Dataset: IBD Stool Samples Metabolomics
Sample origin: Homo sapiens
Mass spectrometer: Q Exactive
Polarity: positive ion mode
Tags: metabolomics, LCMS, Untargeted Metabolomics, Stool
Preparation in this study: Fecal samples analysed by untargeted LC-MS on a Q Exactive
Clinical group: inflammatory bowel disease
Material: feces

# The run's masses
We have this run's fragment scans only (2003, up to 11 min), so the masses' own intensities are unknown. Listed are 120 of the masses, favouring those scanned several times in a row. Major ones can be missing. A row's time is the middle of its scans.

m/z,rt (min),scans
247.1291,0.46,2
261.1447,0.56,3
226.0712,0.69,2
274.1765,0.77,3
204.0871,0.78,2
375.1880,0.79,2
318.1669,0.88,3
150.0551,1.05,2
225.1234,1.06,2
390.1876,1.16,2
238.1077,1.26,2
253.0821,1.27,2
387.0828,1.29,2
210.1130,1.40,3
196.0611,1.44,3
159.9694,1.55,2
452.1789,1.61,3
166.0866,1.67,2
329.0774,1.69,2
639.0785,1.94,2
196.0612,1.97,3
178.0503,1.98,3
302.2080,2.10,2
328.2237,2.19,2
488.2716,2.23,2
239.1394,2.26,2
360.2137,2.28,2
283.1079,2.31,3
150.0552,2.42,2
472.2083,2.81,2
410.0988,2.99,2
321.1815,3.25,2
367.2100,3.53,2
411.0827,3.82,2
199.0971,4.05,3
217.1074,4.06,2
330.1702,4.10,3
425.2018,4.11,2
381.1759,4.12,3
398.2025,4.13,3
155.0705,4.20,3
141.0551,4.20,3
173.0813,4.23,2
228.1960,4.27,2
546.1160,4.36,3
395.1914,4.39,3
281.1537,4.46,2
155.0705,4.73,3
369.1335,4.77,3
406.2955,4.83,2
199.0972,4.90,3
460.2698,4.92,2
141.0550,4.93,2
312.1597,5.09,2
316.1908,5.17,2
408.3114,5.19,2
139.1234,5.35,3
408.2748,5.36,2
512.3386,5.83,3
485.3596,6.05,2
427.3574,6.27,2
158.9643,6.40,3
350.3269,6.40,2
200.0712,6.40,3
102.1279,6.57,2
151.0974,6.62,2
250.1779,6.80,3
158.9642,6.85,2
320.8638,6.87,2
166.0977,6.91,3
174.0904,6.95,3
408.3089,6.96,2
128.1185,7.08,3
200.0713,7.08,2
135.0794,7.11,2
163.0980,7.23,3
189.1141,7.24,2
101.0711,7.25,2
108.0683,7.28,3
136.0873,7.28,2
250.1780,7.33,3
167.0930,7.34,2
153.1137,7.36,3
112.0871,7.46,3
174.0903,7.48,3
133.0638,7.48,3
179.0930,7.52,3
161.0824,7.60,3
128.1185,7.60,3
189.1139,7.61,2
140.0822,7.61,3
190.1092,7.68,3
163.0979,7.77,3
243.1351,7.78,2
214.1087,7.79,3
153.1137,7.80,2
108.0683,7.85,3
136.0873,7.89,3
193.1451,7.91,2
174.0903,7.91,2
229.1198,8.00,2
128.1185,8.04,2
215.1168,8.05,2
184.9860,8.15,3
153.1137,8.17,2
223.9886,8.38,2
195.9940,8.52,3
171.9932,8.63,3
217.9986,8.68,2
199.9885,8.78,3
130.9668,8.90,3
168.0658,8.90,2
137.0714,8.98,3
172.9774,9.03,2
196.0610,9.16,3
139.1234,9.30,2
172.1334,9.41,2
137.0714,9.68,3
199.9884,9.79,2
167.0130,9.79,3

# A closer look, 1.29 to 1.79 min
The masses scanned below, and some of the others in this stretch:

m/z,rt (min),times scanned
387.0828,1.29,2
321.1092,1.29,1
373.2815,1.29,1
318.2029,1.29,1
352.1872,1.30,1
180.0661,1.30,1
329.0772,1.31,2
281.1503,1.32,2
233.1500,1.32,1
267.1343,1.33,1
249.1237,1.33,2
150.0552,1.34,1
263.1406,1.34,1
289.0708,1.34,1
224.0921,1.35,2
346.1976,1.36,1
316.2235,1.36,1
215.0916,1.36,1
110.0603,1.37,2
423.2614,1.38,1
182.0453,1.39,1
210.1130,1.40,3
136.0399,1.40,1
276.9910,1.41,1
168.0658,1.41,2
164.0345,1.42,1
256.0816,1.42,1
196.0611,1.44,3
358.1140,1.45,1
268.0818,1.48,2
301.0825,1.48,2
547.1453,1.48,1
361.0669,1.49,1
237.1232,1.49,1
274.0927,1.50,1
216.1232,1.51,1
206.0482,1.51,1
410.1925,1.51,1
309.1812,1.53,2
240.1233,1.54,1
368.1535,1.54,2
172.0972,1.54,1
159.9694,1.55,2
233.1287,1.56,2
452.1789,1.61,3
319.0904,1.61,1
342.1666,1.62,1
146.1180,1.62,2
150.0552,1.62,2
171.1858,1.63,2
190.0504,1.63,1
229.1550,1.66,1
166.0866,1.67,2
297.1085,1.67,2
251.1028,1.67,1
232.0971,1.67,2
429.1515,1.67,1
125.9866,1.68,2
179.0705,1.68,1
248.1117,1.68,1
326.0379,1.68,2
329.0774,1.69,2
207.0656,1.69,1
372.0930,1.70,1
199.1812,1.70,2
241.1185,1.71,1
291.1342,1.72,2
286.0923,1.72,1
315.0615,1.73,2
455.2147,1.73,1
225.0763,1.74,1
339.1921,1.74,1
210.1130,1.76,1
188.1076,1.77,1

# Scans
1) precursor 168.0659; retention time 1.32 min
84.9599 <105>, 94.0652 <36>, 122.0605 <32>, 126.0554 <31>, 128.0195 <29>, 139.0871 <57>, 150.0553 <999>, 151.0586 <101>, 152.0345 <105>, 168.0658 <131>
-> Likely formula C8H9NO3 ([M+H]+, ion C8H10NO3+).
Peaks:
  150.0553 C8H8NO2+ (H2O lost)
  152.0345 C7H6NO3+ (CH4 lost)
  168.0658 C8H10NO3+ (precursor)

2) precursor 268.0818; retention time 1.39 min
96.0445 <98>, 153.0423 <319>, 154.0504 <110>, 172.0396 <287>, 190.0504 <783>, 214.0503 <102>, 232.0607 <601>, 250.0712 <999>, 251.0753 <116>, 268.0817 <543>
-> Likely formula C12H13NO6 ([M+H]+, ion C12H14NO6+).
Peaks:
  96.0445 C5H6NO+ (C7H8O5 lost)
  153.0423 C7H7NO3+•
  154.0504 C7H8NO3+ (C5H6O3 lost)
  172.0396 C10H6NO2+
  190.0504 C10H8NO3+ (C2H6O3 lost)
  214.0503 C12H8NO3+ (3 H2O lost)
  232.0607 C12H10NO4+ (2 H2O lost)
  250.0712 C12H12NO5+ (H2O lost)
  268.0817 C12H14NO6+ (precursor)

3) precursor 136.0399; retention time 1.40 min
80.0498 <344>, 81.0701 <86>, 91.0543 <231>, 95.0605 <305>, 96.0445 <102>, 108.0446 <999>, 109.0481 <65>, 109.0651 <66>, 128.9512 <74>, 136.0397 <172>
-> Likely 5-Aminosalicylic acid, Nc1ccc(O)c(C(=O)O)c1 or a close isomer (C7H7NO3, [M+H-H2O]+). Class: Benzene and substituted derivatives.
Peaks:
  80.0498 C5H6N+ (C2O2 lost)
  108.0446 C6H6NO+ (CO lost)
  136.0397 C7H6NO2+ (precursor)
Possible structures for C7H7NO3 [M+H-H2O]+ (probability):
  5-Aminosalicylic acid, Nc1ccc(O)c(C(=O)O)c1 (31%)
  3-Hydroxyanthranilic acid, Nc1c(O)cccc1C(=O)O (6%)
  3-aminosalicylic acid, Nc1cccc(C(=O)O)c1O (4%)
  none of these (59%)

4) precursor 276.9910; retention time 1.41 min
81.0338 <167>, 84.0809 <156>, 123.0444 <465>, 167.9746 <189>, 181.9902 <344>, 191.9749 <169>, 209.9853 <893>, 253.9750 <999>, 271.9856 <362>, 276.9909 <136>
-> Unassigned.

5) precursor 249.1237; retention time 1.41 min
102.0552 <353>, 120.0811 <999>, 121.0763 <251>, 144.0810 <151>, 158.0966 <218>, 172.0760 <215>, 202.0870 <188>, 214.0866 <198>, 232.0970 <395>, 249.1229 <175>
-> Composition C13H17N2O3+; not identified further.
Peaks:
  102.0552 C4H8NO2+ (C9H9NO lost)
  120.0811 C8H10N+ (C5H7NO3 lost)
  121.0763 C7H9N2+ (C6H8O3 lost)
  144.0810 C10H10N+ (C3H7NO3 lost)
  158.0966 C11H12N+ (C2H5NO3 lost)
  172.0760 C11H10NO+ (C2H7NO2 lost)
  202.0870 C12H12NO2+ (CH5NO lost)
  214.0866 C13H12NO2+ (H2O + NH3 lost)
  232.0970 C13H14NO3+ (NH3 lost)
  249.1229 C13H17N2O3+ (precursor)

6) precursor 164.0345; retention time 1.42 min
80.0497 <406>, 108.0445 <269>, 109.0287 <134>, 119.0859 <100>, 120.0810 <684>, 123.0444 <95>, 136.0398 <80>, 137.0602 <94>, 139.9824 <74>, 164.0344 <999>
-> Best ion formula, uncertain: C8H6NO3+.

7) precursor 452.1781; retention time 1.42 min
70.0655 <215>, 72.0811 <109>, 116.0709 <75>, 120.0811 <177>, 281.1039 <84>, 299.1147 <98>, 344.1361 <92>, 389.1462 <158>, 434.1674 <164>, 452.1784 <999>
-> Best ion formula, uncertain: C19H26N5O8+.
Peaks:
  70.0655 C4H8N+
  72.0811 C4H10N+
  116.0709 C5H10NO2+
  120.0811 C8H10N+
  299.1147 C15H15N4O3+ (C4H11NO5 lost)
  344.1361 C16H18N5O4+ (C3H8O4 lost)
  389.1462 C18H21N4O6+ (CH5NO2 lost)
  434.1674 C19H24N5O7+ (H2O lost)
  452.1784 C19H26N5O8+ (precursor)

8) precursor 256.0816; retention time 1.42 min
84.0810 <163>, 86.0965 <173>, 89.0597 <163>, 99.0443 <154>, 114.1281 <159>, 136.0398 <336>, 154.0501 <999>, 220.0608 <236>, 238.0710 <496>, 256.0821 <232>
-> Likely formula C11H13NO6 ([M+H]+, ion C11H14NO6+).
Peaks:
  84.0810 C5H10N+ (C6H4O6 lost)
  89.0597 C4H9O2+ (C7H5NO4 lost)
  99.0443 C5H7O2+ (C6H7NO4 lost)
  136.0398 C7H6NO2+ (C4H8O4 lost)
  154.0501 C7H8NO3+ (C4H6O3 lost)
  220.0608 C11H10NO4+ (2 H2O lost)
  238.0710 C11H12NO5+ (H2O lost)
  256.0821 C11H14NO6+ (precursor)

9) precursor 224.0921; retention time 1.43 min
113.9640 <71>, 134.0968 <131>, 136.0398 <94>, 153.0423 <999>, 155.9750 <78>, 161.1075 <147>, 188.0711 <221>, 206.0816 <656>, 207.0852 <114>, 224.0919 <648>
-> Likely formula C11H13NO4 ([M+H]+, ion C11H14NO4+). Class: Benzene and substituted derivatives.
Peaks:
  134.0968 C9H12N+ (C2H2O4 lost)
  136.0398 C7H6NO2+ (C4H8O2 lost)
  153.0423 C7H7NO3+•
  188.0711 C11H10NO2+ (2 H2O lost)
  206.0816 C11H12NO3+ (H2O lost)
  224.0919 C11H14NO4+ (precursor)

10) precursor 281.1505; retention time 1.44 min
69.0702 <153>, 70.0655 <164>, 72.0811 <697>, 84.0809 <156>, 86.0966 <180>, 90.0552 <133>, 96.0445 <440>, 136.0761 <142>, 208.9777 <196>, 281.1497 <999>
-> Best ion formula, uncertain: C14H21N2O4+.
Peaks:
  69.0702 C5H9+
  70.0655 C4H8N+
  72.0811 C4H10N+
  84.0809 C5H10N+ (C9H11NO4 lost)
  86.0966 C5H12N+ (C9H9NO4 lost)
  90.0552 C3H8NO2+ (C11H13NO2 lost)
  96.0445 C5H6NO+ (C9H15NO3 lost)
  136.0761 C8H10NO+ (C6H11NO3 lost)
  281.1497 C14H21N2O4+ (precursor)

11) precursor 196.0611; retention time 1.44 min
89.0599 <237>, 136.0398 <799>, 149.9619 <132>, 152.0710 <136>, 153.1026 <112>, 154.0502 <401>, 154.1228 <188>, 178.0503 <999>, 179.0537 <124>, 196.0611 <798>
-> C9H9NO4, [M+H]+: N-Acetyl Mesalazine or an isomer (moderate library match). CC(=O)Nc1ccc(O)c(C(=O)O)c1. Compound class: Benzene and substituted derivatives.
Peaks:
  136.0398 C7H6NO2+ (C2H4O2 lost)
  152.0710 C8H10NO2+ (CO2 lost)
  154.0502 C7H8NO3+ (C2H2O lost)
  178.0503 C9H8NO3+ (H2O lost)
  196.0611 C9H10NO4+ (precursor)

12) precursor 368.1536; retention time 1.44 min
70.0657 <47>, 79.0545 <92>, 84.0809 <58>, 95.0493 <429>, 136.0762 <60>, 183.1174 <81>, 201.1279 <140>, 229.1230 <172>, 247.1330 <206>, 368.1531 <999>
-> Tentative formulas, best first: C18H26NO5S+, score 0.55. Top candidate: [M+H]+ of C18H25NO5S. Assuming C18H26NO5S+: peaks explained: 247.1330 C15H19O3+, 229.1230 C15H17O2+, 201.1279 C14H17O+, 183.1174 C14H15+, 136.0762 C8H10NO+, 95.0493 C6H7O+, 84.0809 C5H10N+, 79.0545 C6H7+, 70.0657 C4H8N+.

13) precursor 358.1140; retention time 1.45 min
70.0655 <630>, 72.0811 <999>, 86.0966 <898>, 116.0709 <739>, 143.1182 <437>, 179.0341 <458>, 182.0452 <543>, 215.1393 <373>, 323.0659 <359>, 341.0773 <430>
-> Best ion formula, uncertain: C15H20NO9+. Another ion of the same compound would help confirm this.
Peaks:
  70.0655 C4H8N+
  72.0811 C4H10N+
  86.0966 C5H12N+
  116.0709 C5H10NO2+
  179.0341 C9H7O4+ (C6H13NO5 lost)
  182.0452 C8H8NO4+ (C7H12O5 lost)

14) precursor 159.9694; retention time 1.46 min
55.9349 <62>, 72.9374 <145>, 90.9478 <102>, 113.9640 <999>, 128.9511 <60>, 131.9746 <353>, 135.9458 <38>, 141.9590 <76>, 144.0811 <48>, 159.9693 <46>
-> Likely inorganic or metal-containing ion.

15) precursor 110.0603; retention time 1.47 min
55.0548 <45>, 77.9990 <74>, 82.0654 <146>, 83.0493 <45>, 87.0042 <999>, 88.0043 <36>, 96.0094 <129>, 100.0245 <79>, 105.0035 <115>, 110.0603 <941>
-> Best ion formula, uncertain: C6H8NO+. This scan alone may not settle the call. Much of the strong signal is not assigned to this ion.

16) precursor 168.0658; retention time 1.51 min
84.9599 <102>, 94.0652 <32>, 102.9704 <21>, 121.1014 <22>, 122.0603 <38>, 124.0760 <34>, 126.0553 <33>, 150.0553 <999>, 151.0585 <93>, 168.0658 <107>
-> Likely formula C8H9NO3 ([M+H]+, ion C8H10NO3+). Class: Pyridines and derivatives.
Peaks:
  150.0553 C8H8NO2+ (H2O lost)
  168.0658 C8H10NO3+ (precursor)
Possible structures for C8H9NO3 [M+H]+ (probability):
  Pyridoxal, Cc1ncc(CO)c(C=O)c1O (14%)
  none of these (86%)

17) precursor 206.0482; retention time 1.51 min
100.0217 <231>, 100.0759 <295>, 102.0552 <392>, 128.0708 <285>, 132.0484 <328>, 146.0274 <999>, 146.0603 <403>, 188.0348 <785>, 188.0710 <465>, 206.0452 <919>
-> Neutral losses: C2H4O2 to 146.0274, C2H2O3 to 132.0484. Fragments with one fitting formula: 128.0708 C6H10NO2+, 102.0552 C4H8NO2+, 100.0759 C5H10NO+.

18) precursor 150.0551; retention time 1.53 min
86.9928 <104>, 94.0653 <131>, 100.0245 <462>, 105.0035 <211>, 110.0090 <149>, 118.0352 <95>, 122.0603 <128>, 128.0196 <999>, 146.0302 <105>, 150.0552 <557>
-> Composition C8H8NO2+; not identified further. Another ion of the same compound would help confirm this. Much of the strong signal is not assigned to this ion.

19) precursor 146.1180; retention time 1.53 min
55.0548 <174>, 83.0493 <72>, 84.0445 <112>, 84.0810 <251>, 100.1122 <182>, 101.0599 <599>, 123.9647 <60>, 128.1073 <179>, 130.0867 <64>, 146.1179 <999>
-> Composition C7H16NO2+; not identified further.
Peaks:
  55.0548 C4H7+ (C3H9NO2 lost)
  83.0493 C5H7O+
  84.0445 C4H6NO+
  84.0810 C5H10N+ (C2H6O2 lost)
  100.1122 C6H14N+ (CH2O2 lost)
  101.0599 C5H9O2+ (C2H7N lost)
  128.1073 C7H14NO+ (H2O lost)
  130.0867 C6H12NO2+ (CH4 lost)
  146.1179 C7H16NO2+ (precursor)

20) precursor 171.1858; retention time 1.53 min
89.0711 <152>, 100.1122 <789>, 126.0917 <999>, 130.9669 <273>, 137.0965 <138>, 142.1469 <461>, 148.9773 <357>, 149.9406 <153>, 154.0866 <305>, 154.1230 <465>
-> Likely formula C10H22N2 ([M+H]+, ion C10H23N2+). Much of the strong signal is not assigned to this ion.

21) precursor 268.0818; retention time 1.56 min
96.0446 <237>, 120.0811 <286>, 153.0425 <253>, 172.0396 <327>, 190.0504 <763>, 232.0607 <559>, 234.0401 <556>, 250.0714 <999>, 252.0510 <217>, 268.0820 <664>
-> Likely formula C12H13NO6 ([M+H]+, ion C12H14NO6+).
Peaks:
  96.0446 C5H6NO+ (C7H8O5 lost)
  120.0811 C8H10N+ (C4H4O6 lost)
  153.0425 C7H7NO3+•
  172.0396 C10H6NO2+
  190.0504 C10H8NO3+ (C2H6O3 lost)
  232.0607 C12H10NO4+ (2 H2O lost)
  234.0401 C11H8NO5+
  250.0714 C12H12NO5+ (H2O lost)
  252.0510 C11H10NO6+ (CH4 lost)
  268.0820 C12H14NO6+ (precursor)

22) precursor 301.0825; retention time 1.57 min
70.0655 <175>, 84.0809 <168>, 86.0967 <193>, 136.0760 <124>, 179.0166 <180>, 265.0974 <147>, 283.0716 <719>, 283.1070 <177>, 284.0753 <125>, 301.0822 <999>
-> Best ion formula, uncertain: C15H13N2O5+.

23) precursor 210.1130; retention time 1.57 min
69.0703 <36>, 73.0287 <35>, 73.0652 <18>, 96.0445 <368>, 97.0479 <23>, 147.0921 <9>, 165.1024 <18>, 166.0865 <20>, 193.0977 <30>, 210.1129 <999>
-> Best ion formula, uncertain: C11H16NO3+.
Peaks:
  69.0703 C5H9+ (C6H7NO3 lost)
  73.0287 C3H5O2+ (C8H11NO lost)
  73.0652 C4H9O+ (C7H7NO2 lost)
  96.0445 C5H6NO+ (C6H10O2 lost)
  166.0865 C9H12NO2+ (C2H4O lost)
  210.1129 C11H16NO3+ (precursor)
Possible structures for C11H15NO3 [M+H]+ (probability):
  6-(4-oxo-1-pyridinyl)hexanoic acid, O=C(O)CCCCCn1ccc(=O)cc1 (11%)
  6-pyridin-3-yloxyhexanoic acid, O=C(O)CCCCCOc1cccnc1 (5%)
  none of these (84%)

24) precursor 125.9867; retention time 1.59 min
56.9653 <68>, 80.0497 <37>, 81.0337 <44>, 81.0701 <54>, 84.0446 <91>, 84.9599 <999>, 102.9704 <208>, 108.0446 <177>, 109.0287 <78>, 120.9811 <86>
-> Reads as calcium adduct ion (CaC3H4NO2+).

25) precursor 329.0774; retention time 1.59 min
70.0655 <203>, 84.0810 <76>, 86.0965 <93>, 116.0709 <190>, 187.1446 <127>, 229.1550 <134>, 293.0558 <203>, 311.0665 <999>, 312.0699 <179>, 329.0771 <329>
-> Level 4: C16H12N2O6 | [M+H]+.
Peaks:
  293.0558 C16H9N2O4+ (2 H2O lost)
  311.0665 C16H11N2O5+ (H2O lost)
  329.0771 C16H13N2O6+ (precursor)

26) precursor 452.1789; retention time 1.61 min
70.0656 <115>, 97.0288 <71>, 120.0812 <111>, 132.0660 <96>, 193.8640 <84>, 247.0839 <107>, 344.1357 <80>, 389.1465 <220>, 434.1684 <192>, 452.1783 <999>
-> Neutral losses: H2O to 434.1684. Fragments with one fitting formula: 132.0660 C5H10NO3+, 120.0812 C8H10N+, 97.0288 C5H5O2+, 70.0656 C4H8N+.

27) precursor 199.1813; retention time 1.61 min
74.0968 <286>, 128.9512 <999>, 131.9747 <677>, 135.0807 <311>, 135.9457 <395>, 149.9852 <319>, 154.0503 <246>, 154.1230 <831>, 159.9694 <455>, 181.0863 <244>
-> Best ion formula, uncertain: C11H23N2O+. The call may need more than this one scan. Much of the strong signal is not assigned to this ion.

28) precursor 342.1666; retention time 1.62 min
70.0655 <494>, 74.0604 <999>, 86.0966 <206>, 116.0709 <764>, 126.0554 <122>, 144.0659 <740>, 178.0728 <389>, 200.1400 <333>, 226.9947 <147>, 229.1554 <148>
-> Best ion formula, uncertain: C15H24N3O6+. Class: Carboxylic acids and derivatives.
Peaks:
  70.0655 C4H8N+
  74.0604 C3H8NO+
  86.0966 C5H12N+
  116.0709 C5H10NO2+
  126.0554 C6H8NO2+
  144.0659 C6H10NO3+ (C9H14N2O3 lost)
  200.1400 C9H18N3O2+ (C6H6O4 lost)
  229.1554 C11H21N2O3+ (C4H3NO3 lost)

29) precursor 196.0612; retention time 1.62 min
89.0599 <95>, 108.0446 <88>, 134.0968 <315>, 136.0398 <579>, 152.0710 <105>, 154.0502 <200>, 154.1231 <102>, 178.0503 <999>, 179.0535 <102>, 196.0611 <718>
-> [M+H]+ of C9H9NO4, probably N-Acetyl Mesalazine, CC(=O)Nc1ccc(O)c(C(=O)O)c1. Class: Benzene and substituted derivatives.
Peaks:
  108.0446 C6H6NO+ (C3H4O3 lost)
  136.0398 C7H6NO2+ (C2H4O2 lost)
  152.0710 C8H10NO2+ (CO2 lost)
  154.0502 C7H8NO3+ (C2H2O lost)
  178.0503 C9H8NO3+ (H2O lost)
  196.0611 C9H10NO4+ (precursor)
Possible structures for C9H9NO4 [M+H]+ (probability):
  N-Acetyl Mesalazine, CC(=O)Nc1ccc(O)c(C(=O)O)c1 (89%)
  none of these (11%)

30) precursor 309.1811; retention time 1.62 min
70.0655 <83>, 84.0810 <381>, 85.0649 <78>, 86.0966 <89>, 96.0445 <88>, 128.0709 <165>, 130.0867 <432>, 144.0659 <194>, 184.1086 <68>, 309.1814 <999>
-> Best ion formula, uncertain: C16H25N2O4+.
Peaks:
  70.0655 C4H8N+
  84.0810 C5H10N+
  85.0649 C5H9O+
  86.0966 C5H12N+
  96.0445 C5H6NO+
  128.0709 C6H10NO2+ (C10H15NO2 lost)
  130.0867 C6H12NO2+ (C10H13NO2 lost)
  144.0659 C6H10NO3+ (C10H15NO lost)
  309.1814 C16H25N2O4+ (precursor)

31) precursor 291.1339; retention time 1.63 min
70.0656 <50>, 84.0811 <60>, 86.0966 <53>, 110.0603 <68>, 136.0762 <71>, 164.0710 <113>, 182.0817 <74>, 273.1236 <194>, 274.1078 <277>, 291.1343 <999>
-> Composition C15H19N2O4+; not identified further.
Peaks:
  70.0656 C4H8N+
  84.0811 C5H10N+
  86.0966 C5H12N+
  110.0603 C6H8NO+ (C9H11NO3 lost)
  136.0762 C8H10NO+ (C7H9NO3 lost)
  164.0710 C9H10NO2+ (C6H9NO2 lost)
  182.0817 C9H12NO3+ (C6H7NO lost)
  273.1236 C15H17N2O3+ (H2O lost)
  274.1078 C15H16NO4+ (NH3 lost)
  291.1343 C15H19N2O4+ (precursor)

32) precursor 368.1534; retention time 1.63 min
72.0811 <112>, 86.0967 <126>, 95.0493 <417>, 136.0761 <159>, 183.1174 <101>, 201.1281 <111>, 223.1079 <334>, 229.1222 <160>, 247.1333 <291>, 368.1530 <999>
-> Fragments with one fitting formula: 136.0761 C8H10NO+, 95.0493 C6H7O+, 86.0967 C5H12N+, 72.0811 C4H10N+.

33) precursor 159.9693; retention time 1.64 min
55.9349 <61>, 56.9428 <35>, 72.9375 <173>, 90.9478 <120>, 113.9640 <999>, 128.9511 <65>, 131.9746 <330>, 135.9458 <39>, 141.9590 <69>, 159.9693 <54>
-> Likely inorganic or metal-containing ion.

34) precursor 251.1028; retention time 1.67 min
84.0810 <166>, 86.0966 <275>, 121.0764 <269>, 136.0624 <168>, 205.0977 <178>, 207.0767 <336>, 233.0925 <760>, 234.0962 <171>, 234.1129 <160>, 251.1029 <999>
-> Likely formula C12H14N2O4 ([M+H]+, ion C12H15N2O4+).
Peaks:
  84.0810 C5H10N+ (C7H5NO4 lost)
  121.0764 C7H9N2+ (C5H6O4 lost)
  136.0624 C7H8N2O+•
  205.0977 C11H13N2O2+ (CH2O2 lost)
  207.0767 C10H11N2O3+ (C2H4O lost)
  233.0925 C12H13N2O3+ (H2O lost)
  251.1029 C12H15N2O4+ (precursor)

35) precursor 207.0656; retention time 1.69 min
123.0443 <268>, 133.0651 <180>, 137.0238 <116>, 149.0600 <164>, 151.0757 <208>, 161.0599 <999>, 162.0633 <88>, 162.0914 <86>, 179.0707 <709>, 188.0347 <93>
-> Composition C11H11O4+; not identified further.
Peaks:
  123.0443 C7H7O2+ (C4H4O2 lost)
  133.0651 C9H9O+ (C2H2O3 lost)
  137.0238 C7H5O3+ (C4H6O lost)
  149.0600 C9H9O2+ (C2H2O2 lost)
  151.0757 C9H11O2+ (C2O2 lost)
  161.0599 C10H9O2+ (CH2O2 lost)
  179.0707 C10H11O3+ (CO lost)

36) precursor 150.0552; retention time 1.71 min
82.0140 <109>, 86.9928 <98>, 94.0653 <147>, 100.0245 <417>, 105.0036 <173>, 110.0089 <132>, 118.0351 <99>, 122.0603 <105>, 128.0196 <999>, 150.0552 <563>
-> Best ion formula, uncertain: C8H8NO2+. Another ion of the same compound would help confirm this. Much of the strong signal is not assigned to this ion.

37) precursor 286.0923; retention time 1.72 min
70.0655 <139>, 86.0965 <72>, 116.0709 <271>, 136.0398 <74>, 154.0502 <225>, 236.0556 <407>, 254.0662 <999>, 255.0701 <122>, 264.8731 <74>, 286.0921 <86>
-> Likely formula C12H15NO7 ([M+H]+, ion C12H16NO7+).
Peaks:
  70.0655 C4H8N+
  86.0965 C5H12N+ (C7H4O7 lost)
  116.0709 C5H10NO2+ (C7H6O5 lost)
  136.0398 C7H6NO2+ (C5H10O5 lost)
  154.0502 C7H8NO3+ (C5H8O4 lost)
  236.0556 C11H10NO5+
  254.0662 C11H12NO6+ (CH4O lost)
  286.0921 C12H16NO7+ (precursor)

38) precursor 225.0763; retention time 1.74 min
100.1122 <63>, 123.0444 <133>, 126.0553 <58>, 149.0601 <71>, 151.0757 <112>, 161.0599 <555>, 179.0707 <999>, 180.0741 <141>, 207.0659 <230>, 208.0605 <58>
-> Likely formula C11H12O5 ([M+H]+, ion C11H13O5+).
Peaks:
  123.0444 C7H7O2+ (C4H6O3 lost)
  149.0601 C9H9O2+ (C2H4O3 lost)
  151.0757 C9H11O2+ (C2H2O3 lost)
  161.0599 C10H9O2+ (CH2O2 + H2O lost)
  179.0707 C10H11O3+ (CH2O2 lost)
  207.0659 C11H11O4+ (H2O lost)

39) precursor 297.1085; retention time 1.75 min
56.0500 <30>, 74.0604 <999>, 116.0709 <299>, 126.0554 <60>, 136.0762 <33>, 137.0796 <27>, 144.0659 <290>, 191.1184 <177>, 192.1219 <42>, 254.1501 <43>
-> Likely formula C13H16N2O6 ([M+H]+, ion C13H17N2O6+).
Peaks:
  74.0604 C3H8NO+
  116.0709 C5H10NO2+ (C8H7NO4 lost)
  126.0554 C6H8NO2+ (C7H9NO4 lost)
  144.0659 C6H10NO3+ (C7H7NO3 lost)
  191.1184 C11H15N2O+ (C2H2O5 lost)

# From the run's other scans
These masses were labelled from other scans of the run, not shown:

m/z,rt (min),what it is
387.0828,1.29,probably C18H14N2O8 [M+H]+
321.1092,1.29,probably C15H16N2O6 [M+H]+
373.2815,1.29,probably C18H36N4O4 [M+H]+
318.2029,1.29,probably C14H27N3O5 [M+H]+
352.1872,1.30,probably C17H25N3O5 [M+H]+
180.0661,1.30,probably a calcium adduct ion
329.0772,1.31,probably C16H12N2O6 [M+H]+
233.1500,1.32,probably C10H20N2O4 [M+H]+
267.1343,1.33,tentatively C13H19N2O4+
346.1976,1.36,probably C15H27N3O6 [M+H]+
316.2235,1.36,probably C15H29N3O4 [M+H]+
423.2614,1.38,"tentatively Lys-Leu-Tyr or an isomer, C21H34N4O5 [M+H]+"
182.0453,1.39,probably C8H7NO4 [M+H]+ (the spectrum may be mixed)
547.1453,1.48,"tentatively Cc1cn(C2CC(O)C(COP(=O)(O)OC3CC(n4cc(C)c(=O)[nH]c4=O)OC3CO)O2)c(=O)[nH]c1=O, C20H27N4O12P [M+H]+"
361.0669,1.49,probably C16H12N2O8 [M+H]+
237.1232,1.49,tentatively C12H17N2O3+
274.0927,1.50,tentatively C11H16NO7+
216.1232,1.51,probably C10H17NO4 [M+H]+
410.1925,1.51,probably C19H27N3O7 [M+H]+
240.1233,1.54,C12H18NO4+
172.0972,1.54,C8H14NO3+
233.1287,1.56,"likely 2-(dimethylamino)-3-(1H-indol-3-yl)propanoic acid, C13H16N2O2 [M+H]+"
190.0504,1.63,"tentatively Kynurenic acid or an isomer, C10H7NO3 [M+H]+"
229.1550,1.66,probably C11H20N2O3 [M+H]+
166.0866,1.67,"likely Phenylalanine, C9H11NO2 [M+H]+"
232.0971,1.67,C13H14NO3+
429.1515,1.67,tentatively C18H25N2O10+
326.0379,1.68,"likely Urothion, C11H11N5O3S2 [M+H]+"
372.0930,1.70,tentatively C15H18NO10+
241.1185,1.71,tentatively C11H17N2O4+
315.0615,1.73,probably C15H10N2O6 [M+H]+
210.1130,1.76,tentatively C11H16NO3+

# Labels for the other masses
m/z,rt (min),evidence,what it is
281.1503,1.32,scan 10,tentatively C14H21N2O4+
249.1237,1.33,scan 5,C13H17N2O3+
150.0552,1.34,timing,probably [M+H-H2O]+ of the molecule that gives 168.0658 (C8H9NO3)
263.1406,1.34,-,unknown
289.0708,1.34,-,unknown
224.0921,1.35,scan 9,probably C11H13NO4 [M+H]+
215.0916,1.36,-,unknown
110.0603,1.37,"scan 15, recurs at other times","tentatively C6H8NO+ (the spectrum may be mixed) (perhaps background, or a peak's tail)"
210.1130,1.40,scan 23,tentatively C11H16NO3+
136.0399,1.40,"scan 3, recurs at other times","likely 5-Aminosalicylic acid or an isomer, C7H7NO3 [M+H-H2O]+ (perhaps background, or a peak's tail)"
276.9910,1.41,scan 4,unknown
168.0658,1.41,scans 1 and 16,probably C8H9NO3 [M+H]+
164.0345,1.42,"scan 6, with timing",probably [M+H-H2O]+ of the molecule that gives 182.0453 (C8H7NO4)
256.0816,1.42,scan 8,probably C11H13NO6 [M+H]+
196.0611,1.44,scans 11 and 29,"likely N-Acetyl Mesalazine, C9H9NO4 [M+H]+"
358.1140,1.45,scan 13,tentatively C15H20NO9+
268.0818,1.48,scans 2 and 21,probably C12H13NO6 [M+H]+
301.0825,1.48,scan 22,tentatively C15H13N2O5+
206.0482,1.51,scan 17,unknown
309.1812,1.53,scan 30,tentatively C16H25N2O4+
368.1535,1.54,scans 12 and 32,unknown
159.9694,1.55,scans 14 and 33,probably an inorganic or metal-containing ion
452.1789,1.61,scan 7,tentatively C19H26N5O8+
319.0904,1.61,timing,probably [M+Na]+ of the molecule that gives 297.1085 (C13H16N2O6)
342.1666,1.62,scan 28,tentatively C15H24N3O6+
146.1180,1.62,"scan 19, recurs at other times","C7H16NO2+ (perhaps background, or a peak's tail)"
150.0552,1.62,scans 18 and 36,probably C8H8NO2+ (the spectrum may be mixed)
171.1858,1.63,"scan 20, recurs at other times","probably C10H22N2 [M+H]+ (the spectrum may be mixed) (perhaps background, or a peak's tail)"
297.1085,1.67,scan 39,probably C13H16N2O6 [M+H]+
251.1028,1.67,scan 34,probably C12H14N2O4 [M+H]+
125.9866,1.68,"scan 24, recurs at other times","probably a calcium adduct ion (perhaps background, or a peak's tail)"
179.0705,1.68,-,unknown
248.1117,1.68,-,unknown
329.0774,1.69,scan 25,probably C16H12N2O6 [M+H]+
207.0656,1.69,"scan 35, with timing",probably [M+H-H2O]+ of the molecule that gives 225.0763 (C11H12O5)
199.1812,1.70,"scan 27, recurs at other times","tentatively C11H23N2O+ (the spectrum may be mixed) (perhaps background, or a peak's tail)"
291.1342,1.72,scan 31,C15H19N2O4+
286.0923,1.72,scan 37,probably C12H15NO7 [M+H]+
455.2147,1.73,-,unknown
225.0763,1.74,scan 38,probably C11H12O5 [M+H]+
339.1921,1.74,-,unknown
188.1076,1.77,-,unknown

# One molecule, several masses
- At 1.39 min, 2 masses probably come from one molecule, C8H7NO4: 182.0453 [M+H]+ and 164.0345 [M+H-H2O]+.
- At 1.41 min, 2 masses probably come from one molecule, C8H9NO3: 168.0658 [M+H]+ and 150.0552 [M+H-H2O]+.
- At 1.67 min, 2 masses probably come from one molecule, C13H16N2O6: 297.1085 [M+H]+ and 319.0904 [M+Na]+.
- At 1.74 min, 2 masses probably come from one molecule, C11H12O5: 225.0763 [M+H]+ and 207.0656 [M+H-H2O]+.